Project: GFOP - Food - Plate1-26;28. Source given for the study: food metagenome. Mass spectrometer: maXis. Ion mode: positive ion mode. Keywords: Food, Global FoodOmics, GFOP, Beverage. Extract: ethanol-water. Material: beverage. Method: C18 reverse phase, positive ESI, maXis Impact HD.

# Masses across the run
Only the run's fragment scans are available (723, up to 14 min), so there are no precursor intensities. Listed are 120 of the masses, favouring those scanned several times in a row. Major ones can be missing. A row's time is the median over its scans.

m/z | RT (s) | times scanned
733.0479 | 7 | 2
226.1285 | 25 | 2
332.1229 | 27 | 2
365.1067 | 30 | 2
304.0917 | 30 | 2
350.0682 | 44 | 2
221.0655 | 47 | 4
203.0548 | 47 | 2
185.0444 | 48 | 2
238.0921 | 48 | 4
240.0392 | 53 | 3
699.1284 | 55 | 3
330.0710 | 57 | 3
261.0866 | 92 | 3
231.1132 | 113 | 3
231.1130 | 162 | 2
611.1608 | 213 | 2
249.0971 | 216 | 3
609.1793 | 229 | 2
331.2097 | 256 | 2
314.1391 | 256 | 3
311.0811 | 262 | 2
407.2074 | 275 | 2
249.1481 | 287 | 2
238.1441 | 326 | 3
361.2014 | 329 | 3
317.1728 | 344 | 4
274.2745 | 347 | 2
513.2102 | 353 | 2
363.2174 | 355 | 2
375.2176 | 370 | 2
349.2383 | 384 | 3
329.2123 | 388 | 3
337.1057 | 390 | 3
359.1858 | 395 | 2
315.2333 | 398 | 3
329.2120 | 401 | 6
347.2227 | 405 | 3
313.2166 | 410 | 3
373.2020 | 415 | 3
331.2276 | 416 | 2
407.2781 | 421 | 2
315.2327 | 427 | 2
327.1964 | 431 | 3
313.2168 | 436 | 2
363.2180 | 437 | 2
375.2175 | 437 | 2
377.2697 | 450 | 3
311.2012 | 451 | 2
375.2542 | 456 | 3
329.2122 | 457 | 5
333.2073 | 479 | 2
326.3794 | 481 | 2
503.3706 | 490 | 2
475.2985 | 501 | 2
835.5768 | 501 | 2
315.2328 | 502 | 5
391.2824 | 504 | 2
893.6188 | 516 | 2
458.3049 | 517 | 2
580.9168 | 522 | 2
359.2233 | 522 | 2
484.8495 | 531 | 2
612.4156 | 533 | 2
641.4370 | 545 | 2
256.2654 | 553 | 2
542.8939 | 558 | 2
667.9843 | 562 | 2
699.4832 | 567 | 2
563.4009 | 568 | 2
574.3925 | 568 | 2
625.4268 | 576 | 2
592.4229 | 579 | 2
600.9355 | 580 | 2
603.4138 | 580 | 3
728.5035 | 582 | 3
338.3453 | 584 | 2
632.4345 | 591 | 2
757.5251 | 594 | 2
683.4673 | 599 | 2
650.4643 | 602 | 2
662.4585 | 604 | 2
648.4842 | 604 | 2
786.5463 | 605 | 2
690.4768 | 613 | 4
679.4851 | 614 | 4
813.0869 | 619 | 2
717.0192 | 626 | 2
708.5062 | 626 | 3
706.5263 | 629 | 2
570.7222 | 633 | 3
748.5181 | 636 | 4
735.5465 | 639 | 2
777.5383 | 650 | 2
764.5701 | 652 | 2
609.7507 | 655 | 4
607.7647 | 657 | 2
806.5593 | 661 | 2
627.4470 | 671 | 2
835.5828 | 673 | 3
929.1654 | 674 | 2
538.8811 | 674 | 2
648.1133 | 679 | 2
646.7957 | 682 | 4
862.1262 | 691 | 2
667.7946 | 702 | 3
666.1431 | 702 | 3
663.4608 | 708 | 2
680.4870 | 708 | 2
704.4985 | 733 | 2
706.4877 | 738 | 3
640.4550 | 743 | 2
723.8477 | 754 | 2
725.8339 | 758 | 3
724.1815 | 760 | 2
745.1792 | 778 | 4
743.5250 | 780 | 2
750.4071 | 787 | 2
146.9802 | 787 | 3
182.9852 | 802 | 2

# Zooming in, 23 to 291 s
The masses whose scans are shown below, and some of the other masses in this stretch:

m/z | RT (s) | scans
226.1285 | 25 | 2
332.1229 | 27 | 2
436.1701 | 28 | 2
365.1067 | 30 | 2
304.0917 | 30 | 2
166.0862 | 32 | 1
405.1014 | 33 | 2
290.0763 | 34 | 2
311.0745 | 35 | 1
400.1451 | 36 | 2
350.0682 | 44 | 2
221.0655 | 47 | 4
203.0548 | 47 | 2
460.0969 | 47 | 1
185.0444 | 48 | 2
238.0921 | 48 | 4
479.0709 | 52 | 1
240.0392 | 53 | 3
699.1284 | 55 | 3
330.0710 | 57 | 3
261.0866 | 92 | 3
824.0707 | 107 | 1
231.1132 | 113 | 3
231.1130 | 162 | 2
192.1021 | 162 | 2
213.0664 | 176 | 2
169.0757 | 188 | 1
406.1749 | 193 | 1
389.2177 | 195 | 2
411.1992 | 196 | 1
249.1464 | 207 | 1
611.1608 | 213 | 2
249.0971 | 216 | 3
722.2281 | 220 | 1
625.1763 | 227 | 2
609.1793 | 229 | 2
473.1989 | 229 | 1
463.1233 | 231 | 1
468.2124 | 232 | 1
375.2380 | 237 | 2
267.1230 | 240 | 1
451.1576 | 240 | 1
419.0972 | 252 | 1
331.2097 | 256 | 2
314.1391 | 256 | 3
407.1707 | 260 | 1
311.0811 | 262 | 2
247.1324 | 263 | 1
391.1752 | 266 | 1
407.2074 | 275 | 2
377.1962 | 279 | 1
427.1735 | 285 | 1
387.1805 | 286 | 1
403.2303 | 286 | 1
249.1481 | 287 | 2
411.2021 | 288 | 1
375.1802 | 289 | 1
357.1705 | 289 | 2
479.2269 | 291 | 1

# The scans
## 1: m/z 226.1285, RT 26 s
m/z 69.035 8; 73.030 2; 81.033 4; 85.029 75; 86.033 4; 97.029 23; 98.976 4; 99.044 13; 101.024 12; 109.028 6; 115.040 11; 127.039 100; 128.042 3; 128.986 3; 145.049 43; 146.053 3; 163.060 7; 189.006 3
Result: Likely formula C8H16O6 ([M+NH4]+, ion C8H20NO6+). Confidence 0.99.
Structure candidates for C8H16O6 [M+NH4]+, most likely first: Eleutheroside C, CCOC1OC(CO)C(O)C(O)C1O (0.45); Ethyl beta-d-galactofuranoside, CCOC1OC(C(O)CO)C(O)C1O (0.13); something else (0.42)
Assigned peaks: m/z 163.060 C6H11O5+; m/z 145.049 C6H9O4+; m/z 127.039 C6H7O3+; m/z 115.040 C5H7O3+; m/z 109.028 C6H5O2+; m/z 101.024 C4H5O3+; m/z 99.044 C5H7O2+; m/z 97.029 C5H5O2+; m/z 85.029 C4H5O2+; m/z 81.033 C5H5O+

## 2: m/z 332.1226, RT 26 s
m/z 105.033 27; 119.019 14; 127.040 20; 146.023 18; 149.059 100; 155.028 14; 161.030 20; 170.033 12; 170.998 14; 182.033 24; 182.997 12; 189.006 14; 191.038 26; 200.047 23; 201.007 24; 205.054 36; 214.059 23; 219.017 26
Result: Unknown.

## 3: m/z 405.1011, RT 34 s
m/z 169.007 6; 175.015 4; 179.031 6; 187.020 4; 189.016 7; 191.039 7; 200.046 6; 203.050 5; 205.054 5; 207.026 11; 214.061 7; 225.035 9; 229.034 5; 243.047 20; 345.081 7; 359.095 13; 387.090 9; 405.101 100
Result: Tentative composition C14H22NaO12+. Confidence 0.80.
Assigned peaks: m/z 405.101 C14H22NaO12+ precursor; m/z 387.090 C14H20NaO11+ (loss of H2O); m/z 359.095 C13H20NaO10+ (loss of CH2O2); m/z 243.047 C8H12NaO7+; m/z 229.034 C9H9O7+; m/z 207.026 C8H8NaO5+; m/z 200.046 C12H8O3+•; m/z 179.031 C7H8NaO4+

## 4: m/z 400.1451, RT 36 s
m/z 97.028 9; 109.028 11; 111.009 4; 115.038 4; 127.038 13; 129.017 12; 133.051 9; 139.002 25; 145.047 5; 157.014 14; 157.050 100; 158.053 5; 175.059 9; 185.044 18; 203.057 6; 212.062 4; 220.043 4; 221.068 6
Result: Tentative composition C14H26NO12+. Another ion of the same compound would help confirm this. Confidence 0.78.
Assigned peaks: m/z 185.044 C8H9O5+; m/z 157.050 C7H9O4+; m/z 157.014 C6H5O5+; m/z 127.038 C6H7O3+; m/z 109.028 C6H5O2+; m/z 97.028 C5H5O2+

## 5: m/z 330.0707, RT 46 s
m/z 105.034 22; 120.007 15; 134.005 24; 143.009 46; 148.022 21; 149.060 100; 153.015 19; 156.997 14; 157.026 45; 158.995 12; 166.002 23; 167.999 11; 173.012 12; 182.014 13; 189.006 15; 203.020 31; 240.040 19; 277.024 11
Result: Tentative formulas, best first: C13H11F3N3O4+ 0.21.

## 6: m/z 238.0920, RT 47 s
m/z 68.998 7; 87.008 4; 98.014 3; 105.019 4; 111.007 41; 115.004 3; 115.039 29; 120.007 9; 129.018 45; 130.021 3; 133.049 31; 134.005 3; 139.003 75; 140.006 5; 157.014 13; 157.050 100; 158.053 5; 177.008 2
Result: Likely formula C8H12O7 ([M+NH4]+, ion C8H16NO7+). Confidence 0.99.
Structure candidates for C8H12O7 [M+NH4]+, most likely first: 2-(2-ethoxy-2-oxoethyl)-2-hydroxybutanedioic acid, CCOC(=O)CC(O)(CC(=O)O)C(=O)O (0.24); 3-ethoxycarbonyl-3-hydroxypentanedioic acid, CCOC(=O)C(O)(CC(=O)O)CC(=O)O (0.06); something else (0.70)
Assigned peaks: m/z 157.050 C7H9O4+; m/z 157.014 C6H5O5+; m/z 133.049 C5H9O4+; m/z 129.018 C5H5O4+; m/z 115.039 C5H7O3+; m/z 111.007 C5H3O3+; m/z 105.019 C3H5O4+; m/z 68.998 C3HO2+

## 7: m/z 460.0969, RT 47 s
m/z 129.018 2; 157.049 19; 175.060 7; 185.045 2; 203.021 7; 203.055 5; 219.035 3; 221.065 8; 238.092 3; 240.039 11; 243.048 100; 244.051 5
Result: Tentative formulas, best first: C13H23N3O13P+ 0.19.

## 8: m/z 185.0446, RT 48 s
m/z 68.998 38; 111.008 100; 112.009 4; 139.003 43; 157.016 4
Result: Appears at about the same time as scan 6, and the two masses fit one molecule, C8H12O7, as [M+NH4]+ there and [M+H-2H2O]+ here. That would make the ion C8H9O5+.
Assigned peaks: m/z 111.008 C5H3O3+ (loss of C3H6O2); m/z 68.998 C3HO2+

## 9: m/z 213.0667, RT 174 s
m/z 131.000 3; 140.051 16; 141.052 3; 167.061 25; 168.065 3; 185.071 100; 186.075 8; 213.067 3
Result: Likely formula C12H8N2O2 ([M+H]+, ion C12H9N2O2+). Confidence 1.00.
Structure candidates for C12H8N2O2 [M+H]+, most likely first: 9H-pyrido[3,4-b]indole-3-carboxylic acid, O=C(O)c1cc2c(cn1)[nH]c1ccccc12 (0.24); 1,6-Phenazinediol, O=c1cccc2[nH]c3c(O)cccc3nc1-2 (0.05); something else (0.71)
Assigned peaks: m/z 213.067 C12H9N2O2+ precursor; m/z 185.071 C11H9N2O+ (loss of CO); m/z 167.061 C11H7N2+ (loss of CH2O2)

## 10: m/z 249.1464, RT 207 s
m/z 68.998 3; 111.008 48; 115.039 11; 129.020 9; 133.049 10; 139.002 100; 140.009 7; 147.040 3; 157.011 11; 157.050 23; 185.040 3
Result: Low-mass fragments fit 115.039 C5H7O3+, 111.008 C5H3O3+.

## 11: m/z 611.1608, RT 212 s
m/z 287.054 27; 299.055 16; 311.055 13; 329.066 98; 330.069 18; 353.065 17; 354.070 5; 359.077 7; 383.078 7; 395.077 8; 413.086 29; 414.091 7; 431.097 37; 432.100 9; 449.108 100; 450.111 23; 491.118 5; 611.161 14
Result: [M+H]+ of C27H30O16; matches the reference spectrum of O=c1cc(-c2ccc(O)c(O)c2)oc2c(C3OC(CO)C(O)C(O)C3OC3OC(CO)C(O)C(O)C3O)c(O)cc(O)c12. The spectrum does not separate it from Meloside L (O=c1cc(-c2ccc(O)c(O)c2)oc2cc(O)c(C3OC(CO)C(O)C(O)C3OC3OC(CO)C(O)C(O)C3O)c(O)c12).
Assigned peaks: m/z 611.161 C27H31O16+ precursor; m/z 491.118 C23H23O12+; m/z 449.108 C21H21O11+; m/z 431.097 C21H19O10+; m/z 413.086 C21H17O9+; m/z 383.078 C20H15O8+; m/z 359.077 C18H15O8+; m/z 353.065 C19H13O7+; m/z 329.066 C17H13O7+; m/z 311.055 C17H11O6+; m/z 299.055 C16H11O6+; m/z 287.054 C15H11O6+

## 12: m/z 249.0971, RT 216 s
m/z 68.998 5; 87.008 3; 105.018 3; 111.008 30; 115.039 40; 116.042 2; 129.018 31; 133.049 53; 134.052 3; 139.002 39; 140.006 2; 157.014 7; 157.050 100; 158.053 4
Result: Likely formula C10H16O7 ([M+H]+, ion C10H17O7+). Confidence 1.00. Class: Carboxylic acids and derivatives.
Structure candidates for C10H16O7 [M+H]+, most likely first: 5-ethoxy-3-ethoxycarbonyl-3-hydroxy-5-oxopentanoic acid, CCOC(=O)CC(O)(CC(=O)O)C(=O)OCC (0.18); CCOC(=O)CC(O)(CC(=O)OCC)C(=O)O (0.12); 2-ethoxy-2-(2-ethoxy-2-oxoethyl)butanedioic acid, CCOC(=O)CC(CC(=O)O)(OCC)C(=O)O (0.03); something else (0.67)
Assigned peaks: m/z 157.050 C7H9O4+ (loss of C3H8O3); m/z 133.049 C5H9O4+; m/z 129.018 C5H5O4+; m/z 115.039 C5H7O3+; m/z 111.008 C5H3O3+; m/z 68.998 C3HO2+

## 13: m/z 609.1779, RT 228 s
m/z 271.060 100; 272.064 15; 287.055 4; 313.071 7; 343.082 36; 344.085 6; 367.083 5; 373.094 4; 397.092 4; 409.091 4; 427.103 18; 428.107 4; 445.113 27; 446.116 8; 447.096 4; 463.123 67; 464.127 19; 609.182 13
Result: [M+H]+ of C28H32O15; a weak lead is Diosmetin 8-C-(2''-rhamnosylglucoside), COc1ccc(-c2cc(=O)c3c(O)cc(O)c(C4OC(CO)C(O)C(O)C4OC4OC(C)C(O)C(O)C4O)c3o2)cc1O or something close to it. Confidence 0.51.
Assigned peaks: m/z 609.182 C28H33O15+ precursor; m/z 463.123 C22H23O11+; m/z 445.113 C22H21O10+; m/z 427.103 C22H19O9+; m/z 397.092 C21H17O8+; m/z 367.083 C20H15O7+; m/z 343.082 C18H15O7+; m/z 313.071 C17H13O6+; m/z 271.060 C15H11O5+

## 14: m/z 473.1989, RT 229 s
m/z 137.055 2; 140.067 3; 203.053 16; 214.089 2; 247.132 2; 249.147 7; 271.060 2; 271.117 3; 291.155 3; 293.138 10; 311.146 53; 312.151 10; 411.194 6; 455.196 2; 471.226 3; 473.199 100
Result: Likely formula C20H34O11 ([M+Na]+, ion C20H34NaO11+). Confidence 0.97.
Structure candidates for C20H34O11 [M+Na]+, most likely first: CC(CC=CCC(C)C(CC(=O)O)OC1OC(CO)C(O)C(O)C1O)C(O)CC(=O)O (0.10); something else (0.90)
Assigned peaks: m/z 473.199 C20H34NaO11+ precursor; m/z 311.146 C14H24NaO6+; m/z 293.138 C14H22NaO5+; m/z 203.053 C6H12NaO6+

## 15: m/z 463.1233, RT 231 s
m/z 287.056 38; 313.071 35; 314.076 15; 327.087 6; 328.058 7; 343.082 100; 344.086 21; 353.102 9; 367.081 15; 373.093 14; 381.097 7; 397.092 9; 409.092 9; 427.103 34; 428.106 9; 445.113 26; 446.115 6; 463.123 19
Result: Level 3: C22H22O11 | [M+H]+ | Scoparin or isomer | COc1cc(-c2cc(=O)c3c(O)cc(O)c(C4OC(CO)C(O)C(O)C4O)c3o2)ccc1O The isomer Isoscoparin (COc1cc(-c2cc(=O)c3c(O)c(C4OC(CO)C(O)C(O)C4O)c(O)cc3o2)ccc1O) fits about as well.
Assigned peaks: m/z 463.123 C22H23O11+ precursor; m/z 445.113 C22H21O10+ (loss of H2O); m/z 427.103 C22H19O9+ (loss of 2 H2O); m/z 409.092 C22H17O8+ (loss of 3 H2O); m/z 397.092 C21H17O8+; m/z 381.097 C21H17O7+; m/z 373.093 C19H17O8+ (loss of C3H6O3); m/z 367.081 C20H15O7+; m/z 353.102 C20H17O6+; m/z 343.082 C18H15O7+; m/z 313.071 C17H13O6+

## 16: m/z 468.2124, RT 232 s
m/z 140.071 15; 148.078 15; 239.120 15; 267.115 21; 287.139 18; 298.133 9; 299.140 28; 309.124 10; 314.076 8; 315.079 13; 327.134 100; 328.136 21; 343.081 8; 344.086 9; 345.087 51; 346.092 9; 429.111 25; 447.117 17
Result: Tentative composition C25H30N3O6+.

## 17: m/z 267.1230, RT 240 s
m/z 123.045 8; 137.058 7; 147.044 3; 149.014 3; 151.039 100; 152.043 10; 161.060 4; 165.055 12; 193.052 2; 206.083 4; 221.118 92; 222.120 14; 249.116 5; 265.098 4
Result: Likely formula C14H18O5 ([M+H]+, ion C14H19O5+). Confidence 0.99.
Structure candidates for C14H18O5 [M+H]+, most likely first: 2-(2-hexanoyl-3,5-dihydroxyphenyl)acetic acid, CCCCCC(=O)c1c(O)cc(O)cc1CC(=O)O (in silico) (0.11); something else (0.89)
Assigned peaks: m/z 221.118 C13H17O3+ (loss of CH2O2); m/z 165.055 C9H9O3+; m/z 161.060 C10H9O2+; m/z 151.039 C8H7O3+

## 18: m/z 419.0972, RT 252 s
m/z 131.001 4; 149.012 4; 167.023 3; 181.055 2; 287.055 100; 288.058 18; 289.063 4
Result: Mass differences fit C5H8O4 to 287.055. Tentative formulas, best first: C21H18ClF2N2O3+ 0.09.

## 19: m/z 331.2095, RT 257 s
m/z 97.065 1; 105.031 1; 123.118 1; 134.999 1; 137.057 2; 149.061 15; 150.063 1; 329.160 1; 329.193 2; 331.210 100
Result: Tentative formulas, best first: C15H32NaO6+ 0.12.

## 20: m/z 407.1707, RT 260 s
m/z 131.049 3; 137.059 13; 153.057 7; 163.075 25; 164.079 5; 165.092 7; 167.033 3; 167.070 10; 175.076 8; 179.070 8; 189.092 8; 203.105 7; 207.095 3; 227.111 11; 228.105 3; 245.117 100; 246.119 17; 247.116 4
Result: Likely formula C21H26O8 ([M+H]+, ion C21H27O8+). Confidence 0.89.
Assigned peaks: m/z 245.117 C15H17O3+; m/z 189.092 C12H13O2+; m/z 179.070 C10H11O3+; m/z 175.076 C11H11O2+; m/z 167.070 C9H11O3+; m/z 165.092 C10H13O2+; m/z 163.075 C10H11O2+; m/z 137.059 C8H9O2+

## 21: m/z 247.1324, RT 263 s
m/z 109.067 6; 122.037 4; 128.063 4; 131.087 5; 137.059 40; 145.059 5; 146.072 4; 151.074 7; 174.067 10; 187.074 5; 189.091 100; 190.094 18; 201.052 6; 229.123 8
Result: The ion is C15H19O3+. Confidence 0.99.
Assigned peaks: m/z 229.123 C15H17O2+ (loss of H2O); m/z 189.091 C12H13O2+ (loss of C3H6O); m/z 187.074 C12H11O2+ (loss of C3H8O); m/z 174.067 C11H10O2+•

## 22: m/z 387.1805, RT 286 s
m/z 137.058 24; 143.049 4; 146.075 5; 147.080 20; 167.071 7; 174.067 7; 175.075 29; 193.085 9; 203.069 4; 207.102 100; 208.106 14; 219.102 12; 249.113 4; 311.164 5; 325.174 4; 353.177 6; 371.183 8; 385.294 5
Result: The ion is C22H27O6+. Confidence 1.00.
Assigned peaks: m/z 311.164 C20H23O3+ (loss of C2H4O3); m/z 219.102 C13H15O3+; m/z 207.102 C12H15O3+; m/z 193.085 C11H13O3+; m/z 175.075 C11H11O2+; m/z 167.071 C9H11O3+; m/z 147.080 C10H11O+

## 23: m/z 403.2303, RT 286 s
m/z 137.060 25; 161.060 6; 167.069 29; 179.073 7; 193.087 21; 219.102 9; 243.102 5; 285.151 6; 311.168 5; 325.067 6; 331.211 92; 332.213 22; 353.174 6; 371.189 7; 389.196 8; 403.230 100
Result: Tentative formulas, best first: C24H35O3S+ 0.55. Under C24H35O3S+: peaks explained: 331.211 C21H31OS+, 311.168 C17H27O3S+, 285.151 C15H25O3S+, 243.102 C15H15O3+, 219.102 C13H15O3+, 193.087 C11H13O3+, 179.073 C7H15O3S+, 167.069 C9H11O3+, 161.060 C10H9O2+, 137.060 C8H9O2+.

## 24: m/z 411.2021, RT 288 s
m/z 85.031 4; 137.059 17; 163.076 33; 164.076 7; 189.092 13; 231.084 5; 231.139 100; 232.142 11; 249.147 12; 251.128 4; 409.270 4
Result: Likely formula C21H30O8 ([M+H]+, ion C21H31O8+). Confidence 0.72.
Structure candidates for C21H30O8 [M+H]+, most likely first: Pteroside D, Cc1cc2c(c(C)c1CCOC1OC(CO)C(O)C(O)C1O)C(=O)C(C)(C)C2O (0.16); Cc1cc2c(c(C)c1CCO)C(=O)C(C)(C)C2OC1OC(CO)C(O)C(O)C1O (0.08); something else (0.76)
Assigned peaks: m/z 251.128 C14H19O4+; m/z 249.147 C15H21O3+; m/z 231.139 C15H19O2+; m/z 189.092 C12H13O2+; m/z 163.076 C10H11O2+; m/z 137.059 C8H9O2+

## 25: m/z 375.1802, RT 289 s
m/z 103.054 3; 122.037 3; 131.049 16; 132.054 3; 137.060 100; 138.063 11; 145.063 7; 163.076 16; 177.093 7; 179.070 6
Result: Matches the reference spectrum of Hexahydrocurcumin. Formula C21H26O6, ion [M+H]+, structure C(CC(O)CC(=O)CCc1ccc(O)c(OC)c1)c1ccc(O)c(OC)c1.
Assigned peaks: m/z 179.070 C10H11O3+; m/z 163.076 C10H11O2+; m/z 137.060 C8H9O2+ (*Cc1ccc(O)c(OC)c1); m/z 131.049 C9H7O+

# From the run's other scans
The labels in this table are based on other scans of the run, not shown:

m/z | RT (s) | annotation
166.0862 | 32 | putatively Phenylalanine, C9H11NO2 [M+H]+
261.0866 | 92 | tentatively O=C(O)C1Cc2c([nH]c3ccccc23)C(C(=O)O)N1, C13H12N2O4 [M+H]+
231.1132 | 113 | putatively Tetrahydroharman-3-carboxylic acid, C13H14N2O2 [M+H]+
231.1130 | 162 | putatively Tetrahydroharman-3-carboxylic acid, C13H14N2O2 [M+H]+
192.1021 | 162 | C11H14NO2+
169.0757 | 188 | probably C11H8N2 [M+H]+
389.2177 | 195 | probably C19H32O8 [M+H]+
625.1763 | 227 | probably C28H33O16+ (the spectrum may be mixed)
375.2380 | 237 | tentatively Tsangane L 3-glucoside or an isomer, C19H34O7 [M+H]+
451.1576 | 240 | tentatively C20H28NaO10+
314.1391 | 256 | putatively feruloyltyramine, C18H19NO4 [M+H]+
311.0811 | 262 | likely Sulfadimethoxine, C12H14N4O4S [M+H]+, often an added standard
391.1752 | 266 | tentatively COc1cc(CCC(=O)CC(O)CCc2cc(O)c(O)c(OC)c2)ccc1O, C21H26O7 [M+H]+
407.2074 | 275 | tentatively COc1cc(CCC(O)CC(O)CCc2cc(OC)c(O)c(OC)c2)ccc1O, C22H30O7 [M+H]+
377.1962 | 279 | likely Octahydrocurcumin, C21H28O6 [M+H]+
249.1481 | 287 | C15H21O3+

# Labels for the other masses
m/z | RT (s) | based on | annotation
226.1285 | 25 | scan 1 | probably C8H16O6 [M+NH4]+
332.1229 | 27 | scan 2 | unknown
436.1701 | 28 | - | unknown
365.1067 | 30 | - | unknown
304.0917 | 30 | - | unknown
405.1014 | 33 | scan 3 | tentatively C14H22NaO12+
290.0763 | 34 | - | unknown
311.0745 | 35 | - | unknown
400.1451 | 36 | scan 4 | tentatively C14H26NO12+
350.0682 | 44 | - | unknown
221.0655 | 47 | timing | probably [M+H]+ of the molecule that gives 238.0921 (C8H12O7)
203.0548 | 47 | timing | probably [M+H-H2O]+ of the molecule that gives 238.0921 (C8H12O7)
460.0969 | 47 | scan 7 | unknown
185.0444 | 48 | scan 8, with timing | probably [M+H-2H2O]+ of the molecule that gives 238.0921 (C8H12O7)
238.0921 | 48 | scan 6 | probably C8H12O7 [M+NH4]+
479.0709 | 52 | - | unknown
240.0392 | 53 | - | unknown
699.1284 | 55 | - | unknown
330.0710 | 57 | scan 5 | unknown
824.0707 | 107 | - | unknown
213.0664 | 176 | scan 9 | probably C12H8N2O2 [M+H]+
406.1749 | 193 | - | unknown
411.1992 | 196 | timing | probably [M+Na]+ of the molecule that gives 389.2177 (C19H32O8)
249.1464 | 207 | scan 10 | unknown
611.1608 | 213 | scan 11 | putatively O=c1cc(-c2ccc(O)c(O)c2)oc2c(C3OC(CO)C(O)C(O)C3OC3OC(CO)C(O)C(O)C3O)c(O)cc(O)c12 or an isomer, C27H30O16 [M+H]+
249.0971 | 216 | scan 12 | probably C10H16O7 [M+H]+
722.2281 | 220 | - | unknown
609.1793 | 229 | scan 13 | tentatively Diosmetin 8-C-(2''-rhamnosylglucoside) or an isomer, C28H32O15 [M+H]+
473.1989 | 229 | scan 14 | probably C20H34O11 [M+Na]+
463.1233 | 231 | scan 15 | tentatively Scoparin or an isomer, C22H22O11 [M+H]+
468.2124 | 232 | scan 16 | tentatively C25H30N3O6+
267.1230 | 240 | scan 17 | probably C14H18O5 [M+H]+
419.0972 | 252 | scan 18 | unknown
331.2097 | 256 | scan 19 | unknown
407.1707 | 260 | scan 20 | probably C21H26O8 [M+H]+
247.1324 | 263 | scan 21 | C15H19O3+
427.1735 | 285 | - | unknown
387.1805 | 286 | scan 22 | C22H27O6+
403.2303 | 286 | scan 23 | unknown
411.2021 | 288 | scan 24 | probably C21H30O8 [M+H]+
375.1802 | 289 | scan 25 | putatively Hexahydrocurcumin, C21H26O6 [M+H]+
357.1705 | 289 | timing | probably [M+H-H2O]+ of the molecule that gives 375.1802 (putatively Hexahydrocurcumin)
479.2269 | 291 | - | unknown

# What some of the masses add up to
- At 48 s, 4 masses probably come from one molecule, C8H12O7: 238.0921 [M+NH4]+, 221.0655 [M+H]+, 203.0548 [M+H-H2O]+ and 185.0444 [M+H-2H2O]+.
- At 195 s, 2 masses probably come from one molecule, C19H32O8: 389.2177 [M+H]+ and 411.1992 [M+Na]+.
- At 289 s, 2 masses probably come from one molecule, putatively Hexahydrocurcumin (C21H26O6): 375.1802 [M+H]+ and 357.1705 [M+H-H2O]+.